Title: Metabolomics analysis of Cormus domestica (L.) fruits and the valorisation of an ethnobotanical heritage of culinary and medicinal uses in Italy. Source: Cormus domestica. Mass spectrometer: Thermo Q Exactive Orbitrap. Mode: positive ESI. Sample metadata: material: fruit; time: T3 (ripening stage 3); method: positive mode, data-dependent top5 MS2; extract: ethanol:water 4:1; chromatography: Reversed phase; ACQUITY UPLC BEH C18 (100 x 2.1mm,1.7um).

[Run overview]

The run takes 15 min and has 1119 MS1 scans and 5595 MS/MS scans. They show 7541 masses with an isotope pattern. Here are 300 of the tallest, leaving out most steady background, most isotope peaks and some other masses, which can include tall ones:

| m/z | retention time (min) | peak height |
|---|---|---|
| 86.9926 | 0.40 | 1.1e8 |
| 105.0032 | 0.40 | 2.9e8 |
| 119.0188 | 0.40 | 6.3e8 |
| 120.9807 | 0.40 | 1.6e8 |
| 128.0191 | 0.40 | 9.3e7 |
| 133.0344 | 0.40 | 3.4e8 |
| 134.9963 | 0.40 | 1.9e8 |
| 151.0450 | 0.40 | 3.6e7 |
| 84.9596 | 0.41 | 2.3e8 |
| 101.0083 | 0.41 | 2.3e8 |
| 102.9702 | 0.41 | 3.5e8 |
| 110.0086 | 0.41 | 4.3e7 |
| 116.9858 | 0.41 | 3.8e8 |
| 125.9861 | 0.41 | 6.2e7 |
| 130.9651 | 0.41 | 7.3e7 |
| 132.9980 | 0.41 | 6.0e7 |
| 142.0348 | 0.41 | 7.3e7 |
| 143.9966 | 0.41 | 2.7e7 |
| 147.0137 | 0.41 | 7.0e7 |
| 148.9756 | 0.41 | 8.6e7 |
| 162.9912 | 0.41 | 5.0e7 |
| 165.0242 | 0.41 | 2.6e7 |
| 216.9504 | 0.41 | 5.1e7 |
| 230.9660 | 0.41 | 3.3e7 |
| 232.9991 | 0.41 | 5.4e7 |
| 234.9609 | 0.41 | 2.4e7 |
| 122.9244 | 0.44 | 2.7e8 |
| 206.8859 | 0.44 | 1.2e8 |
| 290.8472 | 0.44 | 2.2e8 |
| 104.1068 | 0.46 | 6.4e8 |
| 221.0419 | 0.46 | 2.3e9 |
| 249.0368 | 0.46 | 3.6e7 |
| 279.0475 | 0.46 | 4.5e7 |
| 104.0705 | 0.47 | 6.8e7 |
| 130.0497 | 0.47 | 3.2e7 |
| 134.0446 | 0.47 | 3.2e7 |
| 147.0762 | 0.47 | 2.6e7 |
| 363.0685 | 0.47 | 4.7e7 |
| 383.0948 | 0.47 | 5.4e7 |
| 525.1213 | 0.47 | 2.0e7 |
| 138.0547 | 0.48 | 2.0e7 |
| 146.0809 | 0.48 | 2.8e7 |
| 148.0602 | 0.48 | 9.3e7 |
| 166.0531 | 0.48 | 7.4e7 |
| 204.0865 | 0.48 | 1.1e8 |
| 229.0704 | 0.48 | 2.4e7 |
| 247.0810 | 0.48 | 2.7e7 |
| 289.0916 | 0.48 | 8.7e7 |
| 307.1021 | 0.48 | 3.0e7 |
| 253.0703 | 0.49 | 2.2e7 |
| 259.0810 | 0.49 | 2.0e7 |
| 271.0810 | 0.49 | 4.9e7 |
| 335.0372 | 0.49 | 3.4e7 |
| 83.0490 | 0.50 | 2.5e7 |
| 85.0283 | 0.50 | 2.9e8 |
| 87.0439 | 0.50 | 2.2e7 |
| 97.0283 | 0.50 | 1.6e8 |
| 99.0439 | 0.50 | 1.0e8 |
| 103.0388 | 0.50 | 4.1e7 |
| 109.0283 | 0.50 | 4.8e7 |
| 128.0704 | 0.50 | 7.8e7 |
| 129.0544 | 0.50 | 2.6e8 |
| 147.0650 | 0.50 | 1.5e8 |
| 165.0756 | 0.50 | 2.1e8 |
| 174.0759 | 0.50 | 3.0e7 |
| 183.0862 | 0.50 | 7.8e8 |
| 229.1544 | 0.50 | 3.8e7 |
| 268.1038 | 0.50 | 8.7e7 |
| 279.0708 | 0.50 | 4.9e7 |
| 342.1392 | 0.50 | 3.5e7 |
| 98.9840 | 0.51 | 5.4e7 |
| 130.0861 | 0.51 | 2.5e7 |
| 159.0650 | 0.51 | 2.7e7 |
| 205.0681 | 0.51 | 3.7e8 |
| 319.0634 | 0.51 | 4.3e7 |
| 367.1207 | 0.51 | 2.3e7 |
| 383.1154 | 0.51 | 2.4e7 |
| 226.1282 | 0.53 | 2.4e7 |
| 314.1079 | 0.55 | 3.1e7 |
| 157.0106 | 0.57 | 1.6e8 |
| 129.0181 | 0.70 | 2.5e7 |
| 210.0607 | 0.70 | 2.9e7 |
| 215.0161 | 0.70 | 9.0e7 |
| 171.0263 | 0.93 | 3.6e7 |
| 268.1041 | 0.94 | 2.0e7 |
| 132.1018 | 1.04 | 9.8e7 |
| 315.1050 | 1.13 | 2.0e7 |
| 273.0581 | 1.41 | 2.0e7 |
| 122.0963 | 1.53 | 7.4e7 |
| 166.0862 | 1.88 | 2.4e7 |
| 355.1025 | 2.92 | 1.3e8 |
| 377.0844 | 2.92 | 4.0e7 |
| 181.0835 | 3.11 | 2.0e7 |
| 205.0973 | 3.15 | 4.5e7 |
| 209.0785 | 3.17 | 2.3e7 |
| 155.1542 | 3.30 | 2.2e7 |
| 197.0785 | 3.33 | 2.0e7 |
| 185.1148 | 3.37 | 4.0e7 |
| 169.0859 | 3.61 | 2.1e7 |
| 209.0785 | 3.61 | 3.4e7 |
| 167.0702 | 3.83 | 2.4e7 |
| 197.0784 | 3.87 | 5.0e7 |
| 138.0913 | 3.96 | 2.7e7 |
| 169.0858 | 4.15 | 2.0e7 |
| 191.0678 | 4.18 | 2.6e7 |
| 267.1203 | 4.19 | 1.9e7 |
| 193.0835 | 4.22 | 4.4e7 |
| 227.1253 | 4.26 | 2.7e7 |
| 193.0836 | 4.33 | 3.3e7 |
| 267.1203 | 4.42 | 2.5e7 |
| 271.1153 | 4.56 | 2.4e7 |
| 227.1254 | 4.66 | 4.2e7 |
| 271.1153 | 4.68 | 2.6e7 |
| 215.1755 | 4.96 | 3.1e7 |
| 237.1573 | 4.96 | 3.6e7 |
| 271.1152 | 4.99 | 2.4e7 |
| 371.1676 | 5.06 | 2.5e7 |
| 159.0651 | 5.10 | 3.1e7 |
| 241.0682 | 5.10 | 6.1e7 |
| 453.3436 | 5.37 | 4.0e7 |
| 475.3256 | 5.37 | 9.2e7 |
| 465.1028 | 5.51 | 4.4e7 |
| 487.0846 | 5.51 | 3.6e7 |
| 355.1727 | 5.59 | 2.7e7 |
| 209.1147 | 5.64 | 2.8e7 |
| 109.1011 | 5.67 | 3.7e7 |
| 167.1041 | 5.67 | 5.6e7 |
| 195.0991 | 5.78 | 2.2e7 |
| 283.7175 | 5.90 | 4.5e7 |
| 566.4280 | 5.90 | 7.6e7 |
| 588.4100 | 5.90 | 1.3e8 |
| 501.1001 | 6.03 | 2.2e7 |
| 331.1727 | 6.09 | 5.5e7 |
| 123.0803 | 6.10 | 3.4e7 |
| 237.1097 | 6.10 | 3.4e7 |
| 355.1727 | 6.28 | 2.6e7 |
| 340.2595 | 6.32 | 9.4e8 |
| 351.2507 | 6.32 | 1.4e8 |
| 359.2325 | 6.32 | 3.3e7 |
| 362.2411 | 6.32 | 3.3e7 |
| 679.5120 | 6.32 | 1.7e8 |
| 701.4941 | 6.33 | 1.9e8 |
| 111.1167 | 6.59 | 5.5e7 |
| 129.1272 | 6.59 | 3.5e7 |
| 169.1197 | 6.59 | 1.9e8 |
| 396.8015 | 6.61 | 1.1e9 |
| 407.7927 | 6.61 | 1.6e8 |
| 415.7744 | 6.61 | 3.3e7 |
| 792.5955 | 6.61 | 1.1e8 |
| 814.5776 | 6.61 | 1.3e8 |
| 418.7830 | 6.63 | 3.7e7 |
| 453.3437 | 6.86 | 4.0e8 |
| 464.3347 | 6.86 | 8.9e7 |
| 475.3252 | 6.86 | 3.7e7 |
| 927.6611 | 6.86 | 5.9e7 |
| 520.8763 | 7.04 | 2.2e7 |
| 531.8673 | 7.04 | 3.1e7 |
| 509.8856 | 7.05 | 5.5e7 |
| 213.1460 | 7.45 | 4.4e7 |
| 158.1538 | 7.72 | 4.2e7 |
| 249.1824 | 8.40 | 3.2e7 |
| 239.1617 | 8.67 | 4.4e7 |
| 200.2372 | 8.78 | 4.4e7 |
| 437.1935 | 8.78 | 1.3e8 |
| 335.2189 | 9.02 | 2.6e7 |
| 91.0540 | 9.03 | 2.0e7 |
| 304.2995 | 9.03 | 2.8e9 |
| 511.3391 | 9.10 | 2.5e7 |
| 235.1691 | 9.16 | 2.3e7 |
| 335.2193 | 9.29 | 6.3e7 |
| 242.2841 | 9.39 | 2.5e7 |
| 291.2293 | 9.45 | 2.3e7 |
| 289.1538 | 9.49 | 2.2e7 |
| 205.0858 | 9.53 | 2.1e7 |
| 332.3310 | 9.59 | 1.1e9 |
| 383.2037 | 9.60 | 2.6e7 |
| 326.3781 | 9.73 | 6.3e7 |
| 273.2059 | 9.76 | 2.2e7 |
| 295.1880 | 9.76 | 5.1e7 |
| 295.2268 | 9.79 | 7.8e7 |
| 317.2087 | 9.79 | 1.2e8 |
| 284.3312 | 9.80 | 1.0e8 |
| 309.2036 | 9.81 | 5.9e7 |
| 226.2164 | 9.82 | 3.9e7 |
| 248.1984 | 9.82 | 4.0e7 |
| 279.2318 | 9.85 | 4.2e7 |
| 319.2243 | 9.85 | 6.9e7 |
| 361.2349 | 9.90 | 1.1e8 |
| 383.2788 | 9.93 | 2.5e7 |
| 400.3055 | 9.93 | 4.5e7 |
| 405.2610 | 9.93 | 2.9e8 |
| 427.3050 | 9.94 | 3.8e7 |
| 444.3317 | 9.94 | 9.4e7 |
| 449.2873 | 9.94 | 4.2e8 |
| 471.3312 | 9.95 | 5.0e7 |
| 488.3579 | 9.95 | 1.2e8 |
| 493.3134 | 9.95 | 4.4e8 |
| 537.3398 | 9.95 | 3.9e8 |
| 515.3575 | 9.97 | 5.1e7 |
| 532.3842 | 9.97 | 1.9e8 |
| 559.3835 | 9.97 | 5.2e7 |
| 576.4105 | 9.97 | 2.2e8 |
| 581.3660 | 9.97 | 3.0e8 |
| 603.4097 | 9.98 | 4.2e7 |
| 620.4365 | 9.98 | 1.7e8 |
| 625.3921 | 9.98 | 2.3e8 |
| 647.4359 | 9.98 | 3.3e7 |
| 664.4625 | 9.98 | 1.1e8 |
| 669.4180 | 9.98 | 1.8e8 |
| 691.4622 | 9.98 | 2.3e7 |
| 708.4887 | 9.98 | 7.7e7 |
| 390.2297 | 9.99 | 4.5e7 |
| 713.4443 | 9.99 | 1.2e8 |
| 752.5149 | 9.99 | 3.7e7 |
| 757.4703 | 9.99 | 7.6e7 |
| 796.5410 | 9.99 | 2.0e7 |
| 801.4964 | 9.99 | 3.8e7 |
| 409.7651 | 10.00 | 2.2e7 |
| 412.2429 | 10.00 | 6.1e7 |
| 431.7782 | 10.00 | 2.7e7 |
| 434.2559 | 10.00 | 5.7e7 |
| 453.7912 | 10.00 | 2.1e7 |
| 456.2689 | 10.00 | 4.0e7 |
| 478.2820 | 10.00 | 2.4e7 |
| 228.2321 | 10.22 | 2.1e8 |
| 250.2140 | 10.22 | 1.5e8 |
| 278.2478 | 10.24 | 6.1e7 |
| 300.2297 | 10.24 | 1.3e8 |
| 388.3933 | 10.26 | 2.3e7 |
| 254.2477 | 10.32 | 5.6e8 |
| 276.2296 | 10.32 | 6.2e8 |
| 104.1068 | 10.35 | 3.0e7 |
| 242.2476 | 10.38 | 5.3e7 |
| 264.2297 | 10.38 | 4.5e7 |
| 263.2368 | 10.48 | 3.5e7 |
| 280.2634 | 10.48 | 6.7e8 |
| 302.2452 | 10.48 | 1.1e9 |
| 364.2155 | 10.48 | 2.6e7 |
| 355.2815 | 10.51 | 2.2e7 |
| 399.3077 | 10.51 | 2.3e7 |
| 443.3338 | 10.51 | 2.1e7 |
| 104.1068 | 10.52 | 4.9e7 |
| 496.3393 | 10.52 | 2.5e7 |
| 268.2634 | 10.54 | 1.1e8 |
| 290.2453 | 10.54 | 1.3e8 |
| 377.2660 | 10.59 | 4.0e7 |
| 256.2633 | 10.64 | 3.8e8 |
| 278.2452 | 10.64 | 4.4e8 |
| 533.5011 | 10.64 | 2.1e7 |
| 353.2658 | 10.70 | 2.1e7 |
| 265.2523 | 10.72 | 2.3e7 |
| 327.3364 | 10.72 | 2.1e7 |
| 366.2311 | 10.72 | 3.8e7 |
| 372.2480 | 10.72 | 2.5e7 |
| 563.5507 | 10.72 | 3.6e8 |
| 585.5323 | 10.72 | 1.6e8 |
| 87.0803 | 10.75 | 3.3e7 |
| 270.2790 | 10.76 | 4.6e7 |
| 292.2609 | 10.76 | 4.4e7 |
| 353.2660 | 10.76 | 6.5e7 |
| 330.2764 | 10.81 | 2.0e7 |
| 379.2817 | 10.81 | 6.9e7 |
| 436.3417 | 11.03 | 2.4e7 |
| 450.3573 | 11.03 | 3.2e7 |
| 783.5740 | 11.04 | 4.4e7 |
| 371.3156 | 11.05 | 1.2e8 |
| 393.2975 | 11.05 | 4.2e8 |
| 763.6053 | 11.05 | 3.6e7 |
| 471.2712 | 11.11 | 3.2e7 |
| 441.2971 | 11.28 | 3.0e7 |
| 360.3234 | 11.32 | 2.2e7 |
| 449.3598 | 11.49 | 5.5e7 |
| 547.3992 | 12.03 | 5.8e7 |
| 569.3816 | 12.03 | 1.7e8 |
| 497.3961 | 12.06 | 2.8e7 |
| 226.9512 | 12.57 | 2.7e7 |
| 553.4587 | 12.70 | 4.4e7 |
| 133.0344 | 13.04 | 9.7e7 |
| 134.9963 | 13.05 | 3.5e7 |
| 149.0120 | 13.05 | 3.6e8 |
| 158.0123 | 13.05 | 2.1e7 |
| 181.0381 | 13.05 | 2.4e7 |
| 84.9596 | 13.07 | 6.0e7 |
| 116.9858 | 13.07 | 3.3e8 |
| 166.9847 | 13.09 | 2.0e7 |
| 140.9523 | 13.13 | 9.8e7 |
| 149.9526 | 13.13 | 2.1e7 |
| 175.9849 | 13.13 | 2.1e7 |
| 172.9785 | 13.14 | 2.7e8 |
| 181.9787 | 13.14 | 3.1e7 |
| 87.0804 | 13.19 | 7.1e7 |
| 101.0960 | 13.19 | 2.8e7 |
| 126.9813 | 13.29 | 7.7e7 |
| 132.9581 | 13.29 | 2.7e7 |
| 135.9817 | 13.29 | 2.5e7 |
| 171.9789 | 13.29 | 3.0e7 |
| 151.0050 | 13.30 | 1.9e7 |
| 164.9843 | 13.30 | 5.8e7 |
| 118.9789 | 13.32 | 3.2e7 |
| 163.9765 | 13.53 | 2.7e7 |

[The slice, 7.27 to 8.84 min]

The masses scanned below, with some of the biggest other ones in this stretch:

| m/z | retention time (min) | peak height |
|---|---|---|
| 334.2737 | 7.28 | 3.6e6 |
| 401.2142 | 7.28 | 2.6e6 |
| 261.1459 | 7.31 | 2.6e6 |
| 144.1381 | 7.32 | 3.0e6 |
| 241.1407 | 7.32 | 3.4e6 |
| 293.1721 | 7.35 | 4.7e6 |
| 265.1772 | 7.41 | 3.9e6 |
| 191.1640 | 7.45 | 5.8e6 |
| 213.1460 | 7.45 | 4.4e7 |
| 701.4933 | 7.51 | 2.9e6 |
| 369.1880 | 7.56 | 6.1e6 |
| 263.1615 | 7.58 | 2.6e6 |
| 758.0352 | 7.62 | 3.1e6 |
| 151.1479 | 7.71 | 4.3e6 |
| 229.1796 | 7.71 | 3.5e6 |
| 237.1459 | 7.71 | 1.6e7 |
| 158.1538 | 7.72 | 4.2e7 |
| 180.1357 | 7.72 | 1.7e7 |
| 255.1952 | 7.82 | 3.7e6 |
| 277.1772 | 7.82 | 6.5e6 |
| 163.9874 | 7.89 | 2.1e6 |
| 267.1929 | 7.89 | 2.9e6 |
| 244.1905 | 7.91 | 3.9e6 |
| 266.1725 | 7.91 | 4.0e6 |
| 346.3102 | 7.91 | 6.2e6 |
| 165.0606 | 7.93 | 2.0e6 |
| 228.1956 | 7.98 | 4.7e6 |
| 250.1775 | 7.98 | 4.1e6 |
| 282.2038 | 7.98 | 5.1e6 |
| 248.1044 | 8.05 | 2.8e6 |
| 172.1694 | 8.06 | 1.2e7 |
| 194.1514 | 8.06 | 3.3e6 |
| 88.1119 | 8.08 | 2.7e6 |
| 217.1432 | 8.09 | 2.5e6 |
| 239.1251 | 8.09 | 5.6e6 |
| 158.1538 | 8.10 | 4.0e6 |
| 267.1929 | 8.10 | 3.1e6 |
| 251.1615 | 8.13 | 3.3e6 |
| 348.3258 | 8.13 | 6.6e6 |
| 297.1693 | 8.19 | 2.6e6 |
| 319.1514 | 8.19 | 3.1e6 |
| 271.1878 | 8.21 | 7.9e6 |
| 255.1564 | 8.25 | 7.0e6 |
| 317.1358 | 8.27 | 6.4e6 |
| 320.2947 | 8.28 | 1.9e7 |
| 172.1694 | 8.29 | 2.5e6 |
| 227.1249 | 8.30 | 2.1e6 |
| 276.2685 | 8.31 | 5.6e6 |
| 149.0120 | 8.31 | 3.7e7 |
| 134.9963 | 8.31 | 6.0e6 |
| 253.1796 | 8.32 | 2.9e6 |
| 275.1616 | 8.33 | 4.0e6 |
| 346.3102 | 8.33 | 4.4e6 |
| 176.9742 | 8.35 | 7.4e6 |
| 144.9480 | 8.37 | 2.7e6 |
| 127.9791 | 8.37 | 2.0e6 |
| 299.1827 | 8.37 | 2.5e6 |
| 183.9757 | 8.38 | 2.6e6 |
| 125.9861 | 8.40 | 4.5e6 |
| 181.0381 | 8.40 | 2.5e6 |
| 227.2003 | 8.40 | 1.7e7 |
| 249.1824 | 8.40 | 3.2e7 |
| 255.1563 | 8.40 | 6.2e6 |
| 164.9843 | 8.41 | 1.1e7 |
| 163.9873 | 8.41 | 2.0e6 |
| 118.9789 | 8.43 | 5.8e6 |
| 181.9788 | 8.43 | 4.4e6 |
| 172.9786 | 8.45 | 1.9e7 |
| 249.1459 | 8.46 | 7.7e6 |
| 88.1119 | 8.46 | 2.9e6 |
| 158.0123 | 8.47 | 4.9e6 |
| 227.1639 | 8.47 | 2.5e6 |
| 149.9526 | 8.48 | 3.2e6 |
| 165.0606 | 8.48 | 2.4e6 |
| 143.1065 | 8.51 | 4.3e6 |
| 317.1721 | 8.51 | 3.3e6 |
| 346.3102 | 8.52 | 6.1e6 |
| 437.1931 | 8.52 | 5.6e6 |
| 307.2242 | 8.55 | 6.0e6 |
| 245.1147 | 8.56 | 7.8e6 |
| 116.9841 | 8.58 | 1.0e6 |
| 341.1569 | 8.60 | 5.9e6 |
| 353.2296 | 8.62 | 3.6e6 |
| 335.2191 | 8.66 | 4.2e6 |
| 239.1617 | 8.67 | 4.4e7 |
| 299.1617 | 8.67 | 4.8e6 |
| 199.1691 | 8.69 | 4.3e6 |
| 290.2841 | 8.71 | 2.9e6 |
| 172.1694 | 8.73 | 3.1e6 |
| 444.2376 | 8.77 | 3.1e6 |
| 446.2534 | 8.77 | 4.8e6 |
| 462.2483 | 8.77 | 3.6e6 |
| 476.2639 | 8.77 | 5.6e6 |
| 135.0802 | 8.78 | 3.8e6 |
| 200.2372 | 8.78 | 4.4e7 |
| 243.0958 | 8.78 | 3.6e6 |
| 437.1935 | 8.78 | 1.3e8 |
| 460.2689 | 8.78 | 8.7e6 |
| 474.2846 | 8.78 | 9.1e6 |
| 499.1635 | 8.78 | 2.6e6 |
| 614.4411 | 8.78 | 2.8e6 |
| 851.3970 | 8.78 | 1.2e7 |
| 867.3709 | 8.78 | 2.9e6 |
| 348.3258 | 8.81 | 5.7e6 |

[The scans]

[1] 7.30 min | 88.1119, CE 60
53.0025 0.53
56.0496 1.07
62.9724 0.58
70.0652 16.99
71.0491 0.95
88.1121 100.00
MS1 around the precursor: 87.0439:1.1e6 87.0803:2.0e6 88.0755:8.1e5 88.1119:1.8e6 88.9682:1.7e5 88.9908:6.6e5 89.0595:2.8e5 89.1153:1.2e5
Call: Composition C5H14N+; not identified further.

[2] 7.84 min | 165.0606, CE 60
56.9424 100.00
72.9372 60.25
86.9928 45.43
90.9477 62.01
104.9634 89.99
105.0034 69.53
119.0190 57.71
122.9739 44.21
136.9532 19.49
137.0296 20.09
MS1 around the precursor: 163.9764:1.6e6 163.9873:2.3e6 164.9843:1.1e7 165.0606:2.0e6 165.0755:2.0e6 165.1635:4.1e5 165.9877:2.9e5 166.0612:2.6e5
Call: Reads as magnesium adduct ion (MgC4H13O5+). This scan alone may not settle the call. Confidence 0.81. The spectrum may be mixed.

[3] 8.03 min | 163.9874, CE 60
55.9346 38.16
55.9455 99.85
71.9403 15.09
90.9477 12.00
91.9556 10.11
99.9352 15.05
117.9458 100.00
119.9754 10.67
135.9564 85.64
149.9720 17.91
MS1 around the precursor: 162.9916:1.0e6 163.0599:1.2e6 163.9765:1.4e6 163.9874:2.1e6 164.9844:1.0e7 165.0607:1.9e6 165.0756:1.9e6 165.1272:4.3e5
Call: Likely inorganic or metal-containing ion. Confidence 0.80.

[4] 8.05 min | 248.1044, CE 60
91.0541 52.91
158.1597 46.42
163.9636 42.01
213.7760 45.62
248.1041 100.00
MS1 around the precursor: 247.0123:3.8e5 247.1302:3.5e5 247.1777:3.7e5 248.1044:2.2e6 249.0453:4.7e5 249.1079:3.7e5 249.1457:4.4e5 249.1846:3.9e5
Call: Composition C15H15NNaO+; not identified further. This ion alone may not settle the call.

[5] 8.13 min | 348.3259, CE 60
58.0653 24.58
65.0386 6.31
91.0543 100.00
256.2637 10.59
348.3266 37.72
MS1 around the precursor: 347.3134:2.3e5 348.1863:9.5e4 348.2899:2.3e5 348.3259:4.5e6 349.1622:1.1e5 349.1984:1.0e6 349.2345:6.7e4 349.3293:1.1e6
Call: Composition C23H42NO+; not identified further. Confidence 1.00. Class: Benzene and substituted derivatives.
Annotated peaks:
- m/z 348.3266 C23H42NO+ (precursor)
- m/z 256.2637 C16H34NO+ (C7H8 lost)
- m/z 91.0543 C7H7+
- m/z 65.0386 C5H5+
- m/z 58.0653 C3H8N+

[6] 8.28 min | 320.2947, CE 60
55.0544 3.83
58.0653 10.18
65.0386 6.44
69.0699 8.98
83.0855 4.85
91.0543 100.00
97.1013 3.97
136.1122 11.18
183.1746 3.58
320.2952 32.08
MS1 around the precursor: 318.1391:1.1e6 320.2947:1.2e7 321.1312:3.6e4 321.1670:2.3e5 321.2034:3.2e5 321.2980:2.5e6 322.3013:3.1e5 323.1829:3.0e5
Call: Composition C21H38NO+; not identified further. Confidence 1.00. Class: Benzene and substituted derivatives.
Annotated peaks:
- m/z 320.2952 C21H38NO+ (precursor)
- m/z 136.1122 C9H14N+
- m/z 91.0543 C7H7+
- m/z 83.0855 C6H11+
- m/z 69.0699 C5H9+
- m/z 65.0386 C5H5+
- m/z 58.0653 C3H8N+

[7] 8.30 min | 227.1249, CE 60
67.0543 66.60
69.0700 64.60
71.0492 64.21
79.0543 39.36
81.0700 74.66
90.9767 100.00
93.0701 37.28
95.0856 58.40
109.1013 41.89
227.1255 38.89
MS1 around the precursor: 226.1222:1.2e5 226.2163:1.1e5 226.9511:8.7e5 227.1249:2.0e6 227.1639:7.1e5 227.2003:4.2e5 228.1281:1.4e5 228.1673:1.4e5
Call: Tentative composition C10H20NaO4+. The call may need more than this one scan. Confidence 0.77. The spectrum may be mixed.
Annotated peaks:
- m/z 227.1255 C10H20NaO4+ (precursor)
- m/z 109.1013 C8H13+
- m/z 95.0856 C7H11+
- m/z 93.0701 C7H9+
- m/z 81.0700 C6H9+
- m/z 79.0543 C6H7+
- m/z 71.0492 C4H7O+
- m/z 69.0700 C5H9+
- m/z 67.0543 C5H7+

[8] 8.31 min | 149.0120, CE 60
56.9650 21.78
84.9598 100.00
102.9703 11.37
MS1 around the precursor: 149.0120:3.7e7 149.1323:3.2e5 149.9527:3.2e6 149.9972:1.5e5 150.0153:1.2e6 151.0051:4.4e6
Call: Reads as calcium adduct ion (CaC3H9O4+). Confidence 0.96.

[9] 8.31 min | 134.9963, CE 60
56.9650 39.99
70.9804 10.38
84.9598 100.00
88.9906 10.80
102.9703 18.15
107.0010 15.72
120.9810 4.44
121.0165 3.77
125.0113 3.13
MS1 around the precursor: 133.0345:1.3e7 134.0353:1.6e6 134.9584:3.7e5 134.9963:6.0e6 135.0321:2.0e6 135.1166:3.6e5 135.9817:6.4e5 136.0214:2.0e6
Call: Reads as calcium adduct ion (CaC2H7O4+). Confidence 0.78.

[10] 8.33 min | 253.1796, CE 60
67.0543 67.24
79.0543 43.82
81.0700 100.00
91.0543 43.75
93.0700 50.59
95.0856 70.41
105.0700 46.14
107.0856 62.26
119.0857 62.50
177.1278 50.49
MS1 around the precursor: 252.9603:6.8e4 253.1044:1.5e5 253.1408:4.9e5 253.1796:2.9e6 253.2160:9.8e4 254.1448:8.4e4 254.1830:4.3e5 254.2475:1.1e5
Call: Ion C15H25O3+, likely [M+H]+ of C15H24O3; structure open. Confidence 0.71.
Annotated peaks:
- m/z 177.1278 C12H17O+ (C3H8O2 lost)
- m/z 119.0857 C9H11+
- m/z 107.0856 C8H11+
- m/z 105.0700 C8H9+
- m/z 95.0856 C7H11+
- m/z 93.0700 C7H9+
- m/z 91.0543 C7H7+
- m/z 81.0700 C6H9+
- m/z 79.0543 C6H7+
- m/z 67.0543 C5H7+

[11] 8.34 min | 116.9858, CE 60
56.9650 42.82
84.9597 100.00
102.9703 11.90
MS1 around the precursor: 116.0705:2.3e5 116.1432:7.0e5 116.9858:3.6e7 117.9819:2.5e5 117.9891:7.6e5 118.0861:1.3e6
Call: Likely inorganic or metal-containing ion. Confidence 0.80.

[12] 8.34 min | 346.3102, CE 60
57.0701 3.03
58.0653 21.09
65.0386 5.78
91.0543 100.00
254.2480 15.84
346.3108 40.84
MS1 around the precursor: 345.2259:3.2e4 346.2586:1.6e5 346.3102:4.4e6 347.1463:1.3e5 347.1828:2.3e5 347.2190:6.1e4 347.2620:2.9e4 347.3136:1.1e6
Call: Tentatively CC(=O)CCCCCCCCCCCC[N+](C)(C)Cc1ccccc1 or a related isomer (C23H40NO, [M]+). Confidence 0.62.
Annotated peaks:
- m/z 346.3108 C23H40NO+ (precursor)
- m/z 254.2480 C16H32NO+ (C7H8 lost)
- m/z 91.0543 C7H7+
- m/z 65.0386 C5H5+
- m/z 58.0653 C3H8N+

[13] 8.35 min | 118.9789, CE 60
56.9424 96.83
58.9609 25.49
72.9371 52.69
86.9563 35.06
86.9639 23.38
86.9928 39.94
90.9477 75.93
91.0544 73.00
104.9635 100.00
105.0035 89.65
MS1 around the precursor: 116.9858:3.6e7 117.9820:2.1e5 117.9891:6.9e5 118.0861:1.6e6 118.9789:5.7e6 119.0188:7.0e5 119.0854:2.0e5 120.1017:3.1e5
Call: Neutral losses: C2H4 to 90.9477, C2H6O to 72.9371. No confident formula. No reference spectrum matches.

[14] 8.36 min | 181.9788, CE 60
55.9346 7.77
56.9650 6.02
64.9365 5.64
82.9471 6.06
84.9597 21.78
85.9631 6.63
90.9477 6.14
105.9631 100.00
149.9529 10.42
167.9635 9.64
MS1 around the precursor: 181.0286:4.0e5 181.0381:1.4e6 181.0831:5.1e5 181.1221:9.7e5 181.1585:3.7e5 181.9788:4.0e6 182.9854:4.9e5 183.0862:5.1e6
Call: Likely inorganic or metal-containing ion. Confidence 0.80.

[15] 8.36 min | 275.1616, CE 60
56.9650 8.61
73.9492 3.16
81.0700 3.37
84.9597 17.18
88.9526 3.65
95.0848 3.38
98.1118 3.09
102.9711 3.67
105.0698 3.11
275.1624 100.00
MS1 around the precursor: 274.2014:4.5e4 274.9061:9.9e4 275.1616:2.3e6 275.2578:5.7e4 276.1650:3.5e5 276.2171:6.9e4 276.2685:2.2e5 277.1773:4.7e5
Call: Elutes with scan 10, and together they fit one molecule, C15H24O3, as [M+H]+ there and [M+Na]+ here. So this ion is probably C15H24NaO3+.

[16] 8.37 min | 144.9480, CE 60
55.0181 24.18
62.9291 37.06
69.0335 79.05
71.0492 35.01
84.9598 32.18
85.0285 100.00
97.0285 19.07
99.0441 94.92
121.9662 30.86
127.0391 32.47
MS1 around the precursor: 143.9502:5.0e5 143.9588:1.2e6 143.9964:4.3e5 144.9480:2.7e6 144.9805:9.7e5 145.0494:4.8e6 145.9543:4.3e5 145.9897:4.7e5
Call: Likely inorganic or metal-containing ion. This scan alone may not settle the call. Confidence 0.78. The spectrum may be mixed.

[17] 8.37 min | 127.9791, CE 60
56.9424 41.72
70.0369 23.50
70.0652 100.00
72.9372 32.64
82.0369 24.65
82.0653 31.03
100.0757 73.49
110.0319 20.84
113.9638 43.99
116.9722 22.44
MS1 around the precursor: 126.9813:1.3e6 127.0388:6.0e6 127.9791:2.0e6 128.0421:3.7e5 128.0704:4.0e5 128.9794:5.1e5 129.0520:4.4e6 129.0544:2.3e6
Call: No confident formula. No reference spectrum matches.

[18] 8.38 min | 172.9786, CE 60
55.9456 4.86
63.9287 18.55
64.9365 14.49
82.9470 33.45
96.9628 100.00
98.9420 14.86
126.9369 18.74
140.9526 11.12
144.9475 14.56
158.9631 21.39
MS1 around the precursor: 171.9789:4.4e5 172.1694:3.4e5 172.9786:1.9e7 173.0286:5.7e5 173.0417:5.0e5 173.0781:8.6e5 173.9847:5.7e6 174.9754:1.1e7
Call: Likely inorganic or metal-containing ion. Confidence 0.80.

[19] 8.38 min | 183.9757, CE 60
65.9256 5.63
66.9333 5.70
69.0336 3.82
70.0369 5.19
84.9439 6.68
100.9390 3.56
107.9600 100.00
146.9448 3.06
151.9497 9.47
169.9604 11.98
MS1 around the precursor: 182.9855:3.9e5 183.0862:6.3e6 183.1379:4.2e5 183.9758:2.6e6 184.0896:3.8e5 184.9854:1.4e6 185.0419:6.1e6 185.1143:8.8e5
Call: Likely inorganic or metal-containing ion. Confidence 0.80.

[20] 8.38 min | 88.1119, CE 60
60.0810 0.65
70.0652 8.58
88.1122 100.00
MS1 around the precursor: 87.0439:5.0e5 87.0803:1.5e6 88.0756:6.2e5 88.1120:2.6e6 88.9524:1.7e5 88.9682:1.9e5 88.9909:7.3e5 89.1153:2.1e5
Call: Composition C5H14N+; not identified further.

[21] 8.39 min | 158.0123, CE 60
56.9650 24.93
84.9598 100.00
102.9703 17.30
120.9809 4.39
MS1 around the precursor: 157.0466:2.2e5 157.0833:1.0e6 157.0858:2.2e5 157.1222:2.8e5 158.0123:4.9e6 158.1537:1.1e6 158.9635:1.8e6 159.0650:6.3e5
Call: Likely inorganic or metal-containing ion. Confidence 0.80.

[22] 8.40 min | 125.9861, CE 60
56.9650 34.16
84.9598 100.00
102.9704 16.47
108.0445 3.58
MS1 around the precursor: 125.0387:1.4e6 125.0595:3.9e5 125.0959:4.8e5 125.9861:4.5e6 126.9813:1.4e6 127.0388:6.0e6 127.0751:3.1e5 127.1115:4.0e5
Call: Reads as calcium adduct ion (CaC3H4NO2+). Confidence 0.65.

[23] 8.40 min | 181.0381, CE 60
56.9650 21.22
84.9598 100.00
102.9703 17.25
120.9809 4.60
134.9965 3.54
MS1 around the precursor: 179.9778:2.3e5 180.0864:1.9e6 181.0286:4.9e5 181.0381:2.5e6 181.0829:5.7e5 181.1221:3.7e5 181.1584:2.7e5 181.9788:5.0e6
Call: Likely inorganic or metal-containing ion. Confidence 0.80.

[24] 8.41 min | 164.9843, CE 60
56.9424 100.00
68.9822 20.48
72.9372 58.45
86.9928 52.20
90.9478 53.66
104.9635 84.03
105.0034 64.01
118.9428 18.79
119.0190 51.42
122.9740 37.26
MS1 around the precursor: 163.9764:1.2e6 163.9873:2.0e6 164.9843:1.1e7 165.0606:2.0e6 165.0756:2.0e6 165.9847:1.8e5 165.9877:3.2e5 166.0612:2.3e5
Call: Likely inorganic or metal-containing ion. Confidence 0.80.

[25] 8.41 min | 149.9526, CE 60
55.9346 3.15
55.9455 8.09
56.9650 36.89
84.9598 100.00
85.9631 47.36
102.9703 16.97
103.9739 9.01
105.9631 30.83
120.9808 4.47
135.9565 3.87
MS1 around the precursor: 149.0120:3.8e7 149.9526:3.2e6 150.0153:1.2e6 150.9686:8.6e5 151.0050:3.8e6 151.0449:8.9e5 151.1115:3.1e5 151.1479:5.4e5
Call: Likely inorganic or metal-containing ion. Confidence 0.80.

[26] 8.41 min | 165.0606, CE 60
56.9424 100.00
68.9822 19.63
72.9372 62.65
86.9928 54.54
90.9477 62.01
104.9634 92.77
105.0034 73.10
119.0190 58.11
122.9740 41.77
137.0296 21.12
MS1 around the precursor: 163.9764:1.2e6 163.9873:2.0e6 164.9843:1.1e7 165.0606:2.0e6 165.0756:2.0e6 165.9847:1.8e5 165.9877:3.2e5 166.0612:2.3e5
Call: Reads as magnesium adduct ion (MgC4H13O5+). This scan alone may not settle the call. Confidence 0.81. The spectrum may be mixed.

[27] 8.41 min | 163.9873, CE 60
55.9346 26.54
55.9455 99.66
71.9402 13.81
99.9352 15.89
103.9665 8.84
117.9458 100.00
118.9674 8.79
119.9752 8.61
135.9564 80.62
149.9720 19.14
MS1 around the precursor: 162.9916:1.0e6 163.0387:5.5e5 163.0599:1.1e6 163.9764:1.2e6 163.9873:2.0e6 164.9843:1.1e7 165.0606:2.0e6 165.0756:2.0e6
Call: Likely inorganic or metal-containing ion. Confidence 0.80.

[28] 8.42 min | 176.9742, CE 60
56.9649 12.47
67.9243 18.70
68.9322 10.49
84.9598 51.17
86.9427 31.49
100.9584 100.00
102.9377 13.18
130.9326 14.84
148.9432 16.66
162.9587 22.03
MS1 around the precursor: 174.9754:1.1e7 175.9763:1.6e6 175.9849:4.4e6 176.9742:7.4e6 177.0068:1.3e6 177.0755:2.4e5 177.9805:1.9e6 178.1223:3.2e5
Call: Likely inorganic or metal-containing ion. Confidence 0.80.

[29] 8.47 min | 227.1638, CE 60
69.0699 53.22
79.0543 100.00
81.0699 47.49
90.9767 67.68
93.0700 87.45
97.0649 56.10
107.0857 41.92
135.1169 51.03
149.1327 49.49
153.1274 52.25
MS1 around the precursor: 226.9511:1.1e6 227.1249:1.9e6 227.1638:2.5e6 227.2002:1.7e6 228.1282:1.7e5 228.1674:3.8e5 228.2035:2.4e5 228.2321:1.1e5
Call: Tentatively Methyl dihydrojasmonate, CCCCCC1C(=O)CCC1CC(=O)OC (C13H22O3, [M+H]+). Confidence 0.52. The spectrum may be mixed.
Structure candidates for C13H22O3 [M+H]+, most likely first:
- Methyl dihydrojasmonate, CCCCCC1C(=O)CCC1CC(=O)OC 52%
- other 48%
Annotated peaks:
- m/z 153.1274 C10H17O+ (C3H6O2 lost)
- m/z 149.1327 C11H17+ (C2H6O3 lost)
- m/z 135.1169 C10H15+ (C3H8O3 lost)
- m/z 107.0857 C8H11+
- m/z 97.0649 C6H9O+
- m/z 93.0700 C7H9+
- m/z 81.0699 C6H9+
- m/z 79.0543 C6H7+
- m/z 69.0699 C5H9+

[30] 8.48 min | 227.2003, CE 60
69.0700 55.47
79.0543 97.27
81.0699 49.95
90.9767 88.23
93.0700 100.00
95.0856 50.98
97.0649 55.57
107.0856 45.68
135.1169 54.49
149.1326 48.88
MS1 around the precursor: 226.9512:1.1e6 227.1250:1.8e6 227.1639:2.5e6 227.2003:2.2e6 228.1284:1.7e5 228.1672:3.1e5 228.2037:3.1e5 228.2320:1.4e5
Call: Ion C14H27O2+, likely [M+H]+ of C14H26O2; structure open. Confidence 0.95.
Annotated peaks:
- m/z 149.1326 C11H17+
- m/z 107.0856 C8H11+
- m/z 97.0649 C6H9O+
- m/z 95.0856 C7H11+
- m/z 93.0700 C7H9+
- m/z 81.0699 C6H9+
- m/z 79.0543 C6H7+
- m/z 69.0700 C5H9+

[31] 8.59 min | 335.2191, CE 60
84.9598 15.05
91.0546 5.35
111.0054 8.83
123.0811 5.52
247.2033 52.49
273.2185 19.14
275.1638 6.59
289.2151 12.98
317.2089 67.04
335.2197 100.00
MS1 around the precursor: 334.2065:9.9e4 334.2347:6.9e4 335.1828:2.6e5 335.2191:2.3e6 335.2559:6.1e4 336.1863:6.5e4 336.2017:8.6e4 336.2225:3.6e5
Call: Ion C18H32NaO4+, likely [M+Na]+ of C18H32O4; structure open. Confidence 0.96.
Annotated peaks:
- m/z 335.2197 C18H32NaO4+ (precursor)
- m/z 317.2089 C18H30NaO3+ (H2O lost)
- m/z 273.2185 C17H30NaO+ (CH2O3 lost)
- m/z 247.2033 C15H28NaO+ (C3H4O3 lost)
- m/z 123.0811 C8H11O+
- m/z 111.0054 C3H4NaO3+
- m/z 91.0546 C7H7+

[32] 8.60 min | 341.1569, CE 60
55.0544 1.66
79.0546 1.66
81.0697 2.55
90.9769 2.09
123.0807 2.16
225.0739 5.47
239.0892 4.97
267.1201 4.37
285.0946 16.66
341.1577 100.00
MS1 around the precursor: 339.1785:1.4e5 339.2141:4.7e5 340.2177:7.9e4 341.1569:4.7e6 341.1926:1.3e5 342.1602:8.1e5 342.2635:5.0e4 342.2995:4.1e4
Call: Ion C15H26NaO7+, likely [M+Na]+ of C15H26O7; structure open. Confidence 0.95.
Annotated peaks:
- m/z 341.1577 C15H26NaO7+ (precursor)
- m/z 285.0946 C11H18NaO7+ (C4H8 lost)
- m/z 267.1201 C12H20NaO5+ (C3H6O2 lost)
- m/z 239.0892 C10H16NaO5+
- m/z 225.0739 C9H14NaO5+
- m/z 123.0807 C8H11O+
- m/z 81.0697 C6H9+
- m/z 79.0546 C6H7+
- m/z 55.0544 C4H7+

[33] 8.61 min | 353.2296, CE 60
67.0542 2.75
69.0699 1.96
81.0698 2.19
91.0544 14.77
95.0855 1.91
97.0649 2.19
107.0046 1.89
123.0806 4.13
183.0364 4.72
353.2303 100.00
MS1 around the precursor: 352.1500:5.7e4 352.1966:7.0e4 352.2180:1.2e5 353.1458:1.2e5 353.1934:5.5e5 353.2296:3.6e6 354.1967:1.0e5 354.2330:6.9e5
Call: Composition C18H34NaO5+; not identified further. This ion alone may not settle the call. Confidence 0.96.
Annotated peaks:
- m/z 353.2303 C18H34NaO5+ (precursor)
- m/z 123.0806 C8H11O+
- m/z 97.0649 C6H9O+
- m/z 95.0855 C7H11+
- m/z 91.0544 C7H7+
- m/z 81.0698 C6H9+
- m/z 69.0699 C5H9+
- m/z 67.0542 C5H7+

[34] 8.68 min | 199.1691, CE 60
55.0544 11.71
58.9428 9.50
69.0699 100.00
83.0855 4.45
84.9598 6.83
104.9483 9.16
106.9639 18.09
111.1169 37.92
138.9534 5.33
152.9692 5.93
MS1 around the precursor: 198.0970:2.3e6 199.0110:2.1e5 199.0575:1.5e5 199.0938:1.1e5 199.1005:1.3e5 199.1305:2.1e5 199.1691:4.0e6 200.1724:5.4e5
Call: Composition C12H23O2+; not identified further. Confidence 1.00.
Annotated peaks:
- m/z 111.1169 C8H15+ (C4H8O2 lost)
- m/z 83.0855 C6H11+
- m/z 69.0699 C5H9+
- m/z 55.0544 C4H7+

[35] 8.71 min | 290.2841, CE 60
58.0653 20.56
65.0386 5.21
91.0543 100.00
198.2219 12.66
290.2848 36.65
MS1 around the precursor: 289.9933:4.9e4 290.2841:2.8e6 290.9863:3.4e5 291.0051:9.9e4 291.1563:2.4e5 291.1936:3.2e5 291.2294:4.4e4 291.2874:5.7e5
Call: [M]+ of C20H36N; probably benzyl-dimethyl-undecylazanium, CCCCCCCCCCC[N+](C)(C)Cc1ccccc1 or a near isomer. Confidence 0.75.
Annotated peaks:
- m/z 290.2848 C20H36N+ (precursor)
- m/z 198.2219 C13H28N+ (C7H8 lost)
- m/z 91.0543 C7H7+
- m/z 65.0386 C5H5+
- m/z 58.0653 C3H8N+

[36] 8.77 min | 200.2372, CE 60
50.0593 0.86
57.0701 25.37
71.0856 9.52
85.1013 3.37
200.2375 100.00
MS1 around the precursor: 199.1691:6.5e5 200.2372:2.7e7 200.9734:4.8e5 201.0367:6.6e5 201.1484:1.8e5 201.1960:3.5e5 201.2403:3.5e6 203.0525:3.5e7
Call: Composition C13H30N+; not identified further. Confidence 1.00. Class: Organonitrogen compounds.
Annotated peaks:
- m/z 200.2375 C13H30N+ (precursor)
- m/z 85.1013 C6H13+
- m/z 71.0856 C5H11+
- m/z 57.0701 C4H9+

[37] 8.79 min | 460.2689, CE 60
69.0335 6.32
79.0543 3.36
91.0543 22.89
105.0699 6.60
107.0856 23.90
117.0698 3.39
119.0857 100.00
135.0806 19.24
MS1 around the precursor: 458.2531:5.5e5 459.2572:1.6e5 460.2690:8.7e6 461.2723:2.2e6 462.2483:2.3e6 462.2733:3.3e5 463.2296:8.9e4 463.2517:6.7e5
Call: Formula only (level 4): ion C26H38NO6+; adduct uncertain.
Annotated peaks:
- m/z 135.0806 C9H11O+
- m/z 119.0857 C9H11+
- m/z 107.0856 C8H11+
- m/z 105.0699 C8H9+
- m/z 91.0543 C7H7+
- m/z 69.0335 C4H5O+

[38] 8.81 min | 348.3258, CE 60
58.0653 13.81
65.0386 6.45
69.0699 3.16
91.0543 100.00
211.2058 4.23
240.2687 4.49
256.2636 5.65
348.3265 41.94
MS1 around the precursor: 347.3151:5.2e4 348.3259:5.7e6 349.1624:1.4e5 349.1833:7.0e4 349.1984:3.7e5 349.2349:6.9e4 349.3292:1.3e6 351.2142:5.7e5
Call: Composition C23H42NO+; not identified further. Confidence 1.00. Class: Benzene and substituted derivatives.
Annotated peaks:
- m/z 348.3265 C23H42NO+ (precursor)
- m/z 256.2636 C16H34NO+ (C7H8 lost)
- m/z 240.2687 C16H34N+
- m/z 211.2058 C14H27O+
- m/z 91.0543 C7H7+
- m/z 65.0386 C5H5+
- m/z 58.0653 C3H8N+

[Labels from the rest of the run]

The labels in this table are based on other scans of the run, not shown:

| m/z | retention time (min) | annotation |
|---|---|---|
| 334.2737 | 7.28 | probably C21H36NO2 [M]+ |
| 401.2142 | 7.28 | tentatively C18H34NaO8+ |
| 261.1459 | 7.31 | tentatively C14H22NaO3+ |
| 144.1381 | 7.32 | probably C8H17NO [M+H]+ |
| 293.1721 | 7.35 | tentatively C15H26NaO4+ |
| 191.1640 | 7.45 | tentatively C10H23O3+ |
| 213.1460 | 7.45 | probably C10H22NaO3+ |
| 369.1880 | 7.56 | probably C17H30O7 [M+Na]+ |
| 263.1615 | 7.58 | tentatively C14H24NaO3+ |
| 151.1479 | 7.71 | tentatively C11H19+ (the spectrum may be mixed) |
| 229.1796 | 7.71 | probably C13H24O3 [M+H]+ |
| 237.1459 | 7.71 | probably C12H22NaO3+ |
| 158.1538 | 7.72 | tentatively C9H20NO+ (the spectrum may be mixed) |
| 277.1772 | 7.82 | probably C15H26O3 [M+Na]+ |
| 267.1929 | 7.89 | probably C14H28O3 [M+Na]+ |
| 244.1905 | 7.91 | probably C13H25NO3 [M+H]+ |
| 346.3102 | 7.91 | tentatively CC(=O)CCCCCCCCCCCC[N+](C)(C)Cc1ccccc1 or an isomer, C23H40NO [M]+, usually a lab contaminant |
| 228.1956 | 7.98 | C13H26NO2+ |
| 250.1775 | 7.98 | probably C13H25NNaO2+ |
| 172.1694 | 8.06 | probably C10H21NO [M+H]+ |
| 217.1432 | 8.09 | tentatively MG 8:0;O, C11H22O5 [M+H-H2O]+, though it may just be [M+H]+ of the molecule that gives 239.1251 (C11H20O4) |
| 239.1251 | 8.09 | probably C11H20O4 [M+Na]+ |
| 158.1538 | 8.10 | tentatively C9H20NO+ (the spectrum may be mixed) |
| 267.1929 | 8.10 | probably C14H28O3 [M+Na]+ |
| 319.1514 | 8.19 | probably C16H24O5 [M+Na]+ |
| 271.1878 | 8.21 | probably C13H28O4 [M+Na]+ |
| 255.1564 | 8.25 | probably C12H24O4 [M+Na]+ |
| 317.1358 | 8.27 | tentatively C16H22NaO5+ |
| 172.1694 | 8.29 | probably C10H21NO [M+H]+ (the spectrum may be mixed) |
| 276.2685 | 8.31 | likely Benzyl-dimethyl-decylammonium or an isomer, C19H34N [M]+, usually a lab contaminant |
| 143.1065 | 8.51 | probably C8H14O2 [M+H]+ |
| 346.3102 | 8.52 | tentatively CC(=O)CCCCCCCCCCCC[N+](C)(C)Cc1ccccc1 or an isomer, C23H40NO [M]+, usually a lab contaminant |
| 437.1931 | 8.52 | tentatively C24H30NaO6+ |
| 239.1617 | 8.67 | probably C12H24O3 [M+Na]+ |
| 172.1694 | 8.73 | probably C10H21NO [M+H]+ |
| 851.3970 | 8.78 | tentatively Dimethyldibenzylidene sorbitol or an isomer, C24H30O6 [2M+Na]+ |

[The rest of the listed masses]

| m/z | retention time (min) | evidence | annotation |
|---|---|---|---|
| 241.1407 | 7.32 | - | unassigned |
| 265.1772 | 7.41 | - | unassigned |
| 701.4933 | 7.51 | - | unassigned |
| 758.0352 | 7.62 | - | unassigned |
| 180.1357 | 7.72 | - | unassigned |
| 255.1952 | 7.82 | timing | probably [M+H]+ of the molecule that gives 277.1772 (C15H26O3) |
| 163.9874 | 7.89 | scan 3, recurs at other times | probably an inorganic or metal-containing ion (perhaps background, or a peak's tail) |
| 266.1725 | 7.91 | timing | probably [M+Na]+ of the molecule that gives 244.1905 (C13H25NO3) |
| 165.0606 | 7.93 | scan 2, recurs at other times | probably a magnesium adduct ion (perhaps background, or a peak's tail) |
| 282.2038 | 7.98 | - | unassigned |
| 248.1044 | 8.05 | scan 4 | probably C15H15NNaO+ |
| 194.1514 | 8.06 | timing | probably [M+Na]+ of the molecule that gives 172.1694 (C10H21NO) |
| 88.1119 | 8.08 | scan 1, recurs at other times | probably C5H14N+ (perhaps background, or a peak's tail) |
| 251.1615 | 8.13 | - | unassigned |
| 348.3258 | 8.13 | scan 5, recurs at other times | C23H42NO+ (perhaps background, or a peak's tail) |
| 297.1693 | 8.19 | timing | probably [M+H]+ of the molecule that gives 319.1514 (C16H24O5) |
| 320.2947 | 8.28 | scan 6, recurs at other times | C21H38NO+ (perhaps background, or a peak's tail) |
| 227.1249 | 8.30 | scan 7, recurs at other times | tentatively C10H20NaO4+ (the spectrum may be mixed) (perhaps background, or a peak's tail) |
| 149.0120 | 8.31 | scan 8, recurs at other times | probably a calcium adduct ion (perhaps background, or a peak's tail) |
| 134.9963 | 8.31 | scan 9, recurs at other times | probably a calcium adduct ion (perhaps background, or a peak's tail) |
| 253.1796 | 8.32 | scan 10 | probably C15H24O3 [M+H]+ |
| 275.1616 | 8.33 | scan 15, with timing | probably [M+Na]+ of the molecule that gives 253.1796 (C15H24O3) |
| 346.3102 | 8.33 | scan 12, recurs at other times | tentatively CC(=O)CCCCCCCCCCCC[N+](C)(C)Cc1ccccc1 or an isomer, C23H40NO [M]+, usually a lab contaminant (perhaps background, or a peak's tail) |
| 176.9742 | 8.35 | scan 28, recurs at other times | probably an inorganic or metal-containing ion (perhaps background, or a peak's tail) |
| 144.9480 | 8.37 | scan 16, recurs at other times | probably an inorganic or metal-containing ion (perhaps background, or a peak's tail) |
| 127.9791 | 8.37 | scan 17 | unassigned |
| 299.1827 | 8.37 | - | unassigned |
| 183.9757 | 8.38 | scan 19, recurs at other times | probably an inorganic or metal-containing ion (perhaps background, or a peak's tail) |
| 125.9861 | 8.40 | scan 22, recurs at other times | probably a calcium adduct ion (perhaps background, or a peak's tail) |
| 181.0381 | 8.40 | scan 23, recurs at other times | probably an inorganic or metal-containing ion (perhaps background, or a peak's tail) |
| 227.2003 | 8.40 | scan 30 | probably C14H26O2 [M+H]+ |
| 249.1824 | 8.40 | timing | probably [M+Na]+ of the molecule that gives 227.2003 (C14H26O2) |
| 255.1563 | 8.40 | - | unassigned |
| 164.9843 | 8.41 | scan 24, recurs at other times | probably an inorganic or metal-containing ion (perhaps background, or a peak's tail) |
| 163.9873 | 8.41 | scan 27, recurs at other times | probably an inorganic or metal-containing ion (perhaps background, or a peak's tail) |
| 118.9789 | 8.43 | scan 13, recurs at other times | unassigned (perhaps background, or a peak's tail) |
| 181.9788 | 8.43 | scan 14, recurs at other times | probably an inorganic or metal-containing ion (perhaps background, or a peak's tail) |
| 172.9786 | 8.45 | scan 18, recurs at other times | probably an inorganic or metal-containing ion (perhaps background, or a peak's tail) |
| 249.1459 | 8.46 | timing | probably [M+Na]+ of the molecule that gives 227.1639 (tentatively Methyl dihydrojasmonate) |
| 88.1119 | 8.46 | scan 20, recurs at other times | probably C5H14N+ (perhaps background, or a peak's tail) |
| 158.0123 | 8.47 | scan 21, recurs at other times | probably an inorganic or metal-containing ion (perhaps background, or a peak's tail) |
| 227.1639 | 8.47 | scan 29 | tentatively Methyl dihydrojasmonate, C13H22O3 [M+H]+ (the spectrum may be mixed) |
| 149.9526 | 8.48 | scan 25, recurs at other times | probably an inorganic or metal-containing ion (perhaps background, or a peak's tail) |
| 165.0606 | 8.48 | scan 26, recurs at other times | probably a magnesium adduct ion (perhaps background, or a peak's tail) |
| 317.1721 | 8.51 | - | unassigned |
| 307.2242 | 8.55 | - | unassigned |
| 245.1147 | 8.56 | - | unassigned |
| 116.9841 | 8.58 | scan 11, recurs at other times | probably an inorganic or metal-containing ion (perhaps background, or a peak's tail) |
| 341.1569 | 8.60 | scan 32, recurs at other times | probably C15H26O7 [M+Na]+ (perhaps background, or a peak's tail) |
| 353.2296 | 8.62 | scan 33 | probably C18H34NaO5+ |
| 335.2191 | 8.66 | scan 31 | probably C18H32O4 [M+Na]+ |
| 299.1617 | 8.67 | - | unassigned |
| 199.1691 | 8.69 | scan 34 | C12H23O2+ |
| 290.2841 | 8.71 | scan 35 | likely benzyl-dimethyl-undecylazanium or an isomer, C20H36N [M]+, usually a lab contaminant |
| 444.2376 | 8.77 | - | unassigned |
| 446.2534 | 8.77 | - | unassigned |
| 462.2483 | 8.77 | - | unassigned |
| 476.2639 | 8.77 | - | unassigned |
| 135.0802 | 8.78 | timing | probably an in-source fragment of the molecule that gives 460.2689 (C26H38NO6+) |
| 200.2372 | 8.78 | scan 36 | C13H30N+ |
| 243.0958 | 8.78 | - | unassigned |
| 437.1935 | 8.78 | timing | probably [M+Na]+ of the molecule that gives 851.3970 (tentatively Dimethyldibenzylidene sorbitol or an isomer) |
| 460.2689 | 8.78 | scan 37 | C26H38NO6+ |
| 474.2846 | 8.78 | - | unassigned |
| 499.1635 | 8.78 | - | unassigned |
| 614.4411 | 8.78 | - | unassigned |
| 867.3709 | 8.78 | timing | probably [2M+K]+ of the molecule that gives 851.3970 (tentatively Dimethyldibenzylidene sorbitol or an isomer) |
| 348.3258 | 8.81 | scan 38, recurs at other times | C23H42NO+ (perhaps background, or a peak's tail) |

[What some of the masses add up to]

- At 7.82 min, 2 masses probably come from one molecule, C15H26O3: 277.1772 [M+Na]+ and 255.1952 [M+H]+.
- At 7.91 min, 2 masses probably come from one molecule, C13H25NO3: 244.1905 [M+H]+ and 266.1725 [M+Na]+.
- At 8.06 min, 2 masses probably come from one molecule, C10H21NO: 172.1694 [M+H]+ and 194.1514 [M+Na]+.
- At 8.19 min, 2 masses probably come from one molecule, C16H24O5: 319.1514 [M+Na]+ and 297.1693 [M+H]+.
- At 8.32 min, 2 masses probably come from one molecule, C15H24O3: 253.1796 [M+H]+ and 275.1616 [M+Na]+.
- At 8.40 min, 2 masses probably come from one molecule, C14H26O2: 227.2003 [M+H]+ and 249.1824 [M+Na]+.
- At 8.47 min, 2 masses probably come from one molecule, tentatively Methyl dihydrojasmonate (C13H22O3): 227.1639 [M+H]+ and 249.1459 [M+Na]+.
- At 8.78 min, 3 masses probably come from one molecule, tentatively Dimethyldibenzylidene sorbitol or an isomer (C24H30O6): 851.3970 [2M+Na]+, 437.1935 [M+Na]+ and 867.3709 [2M+K]+.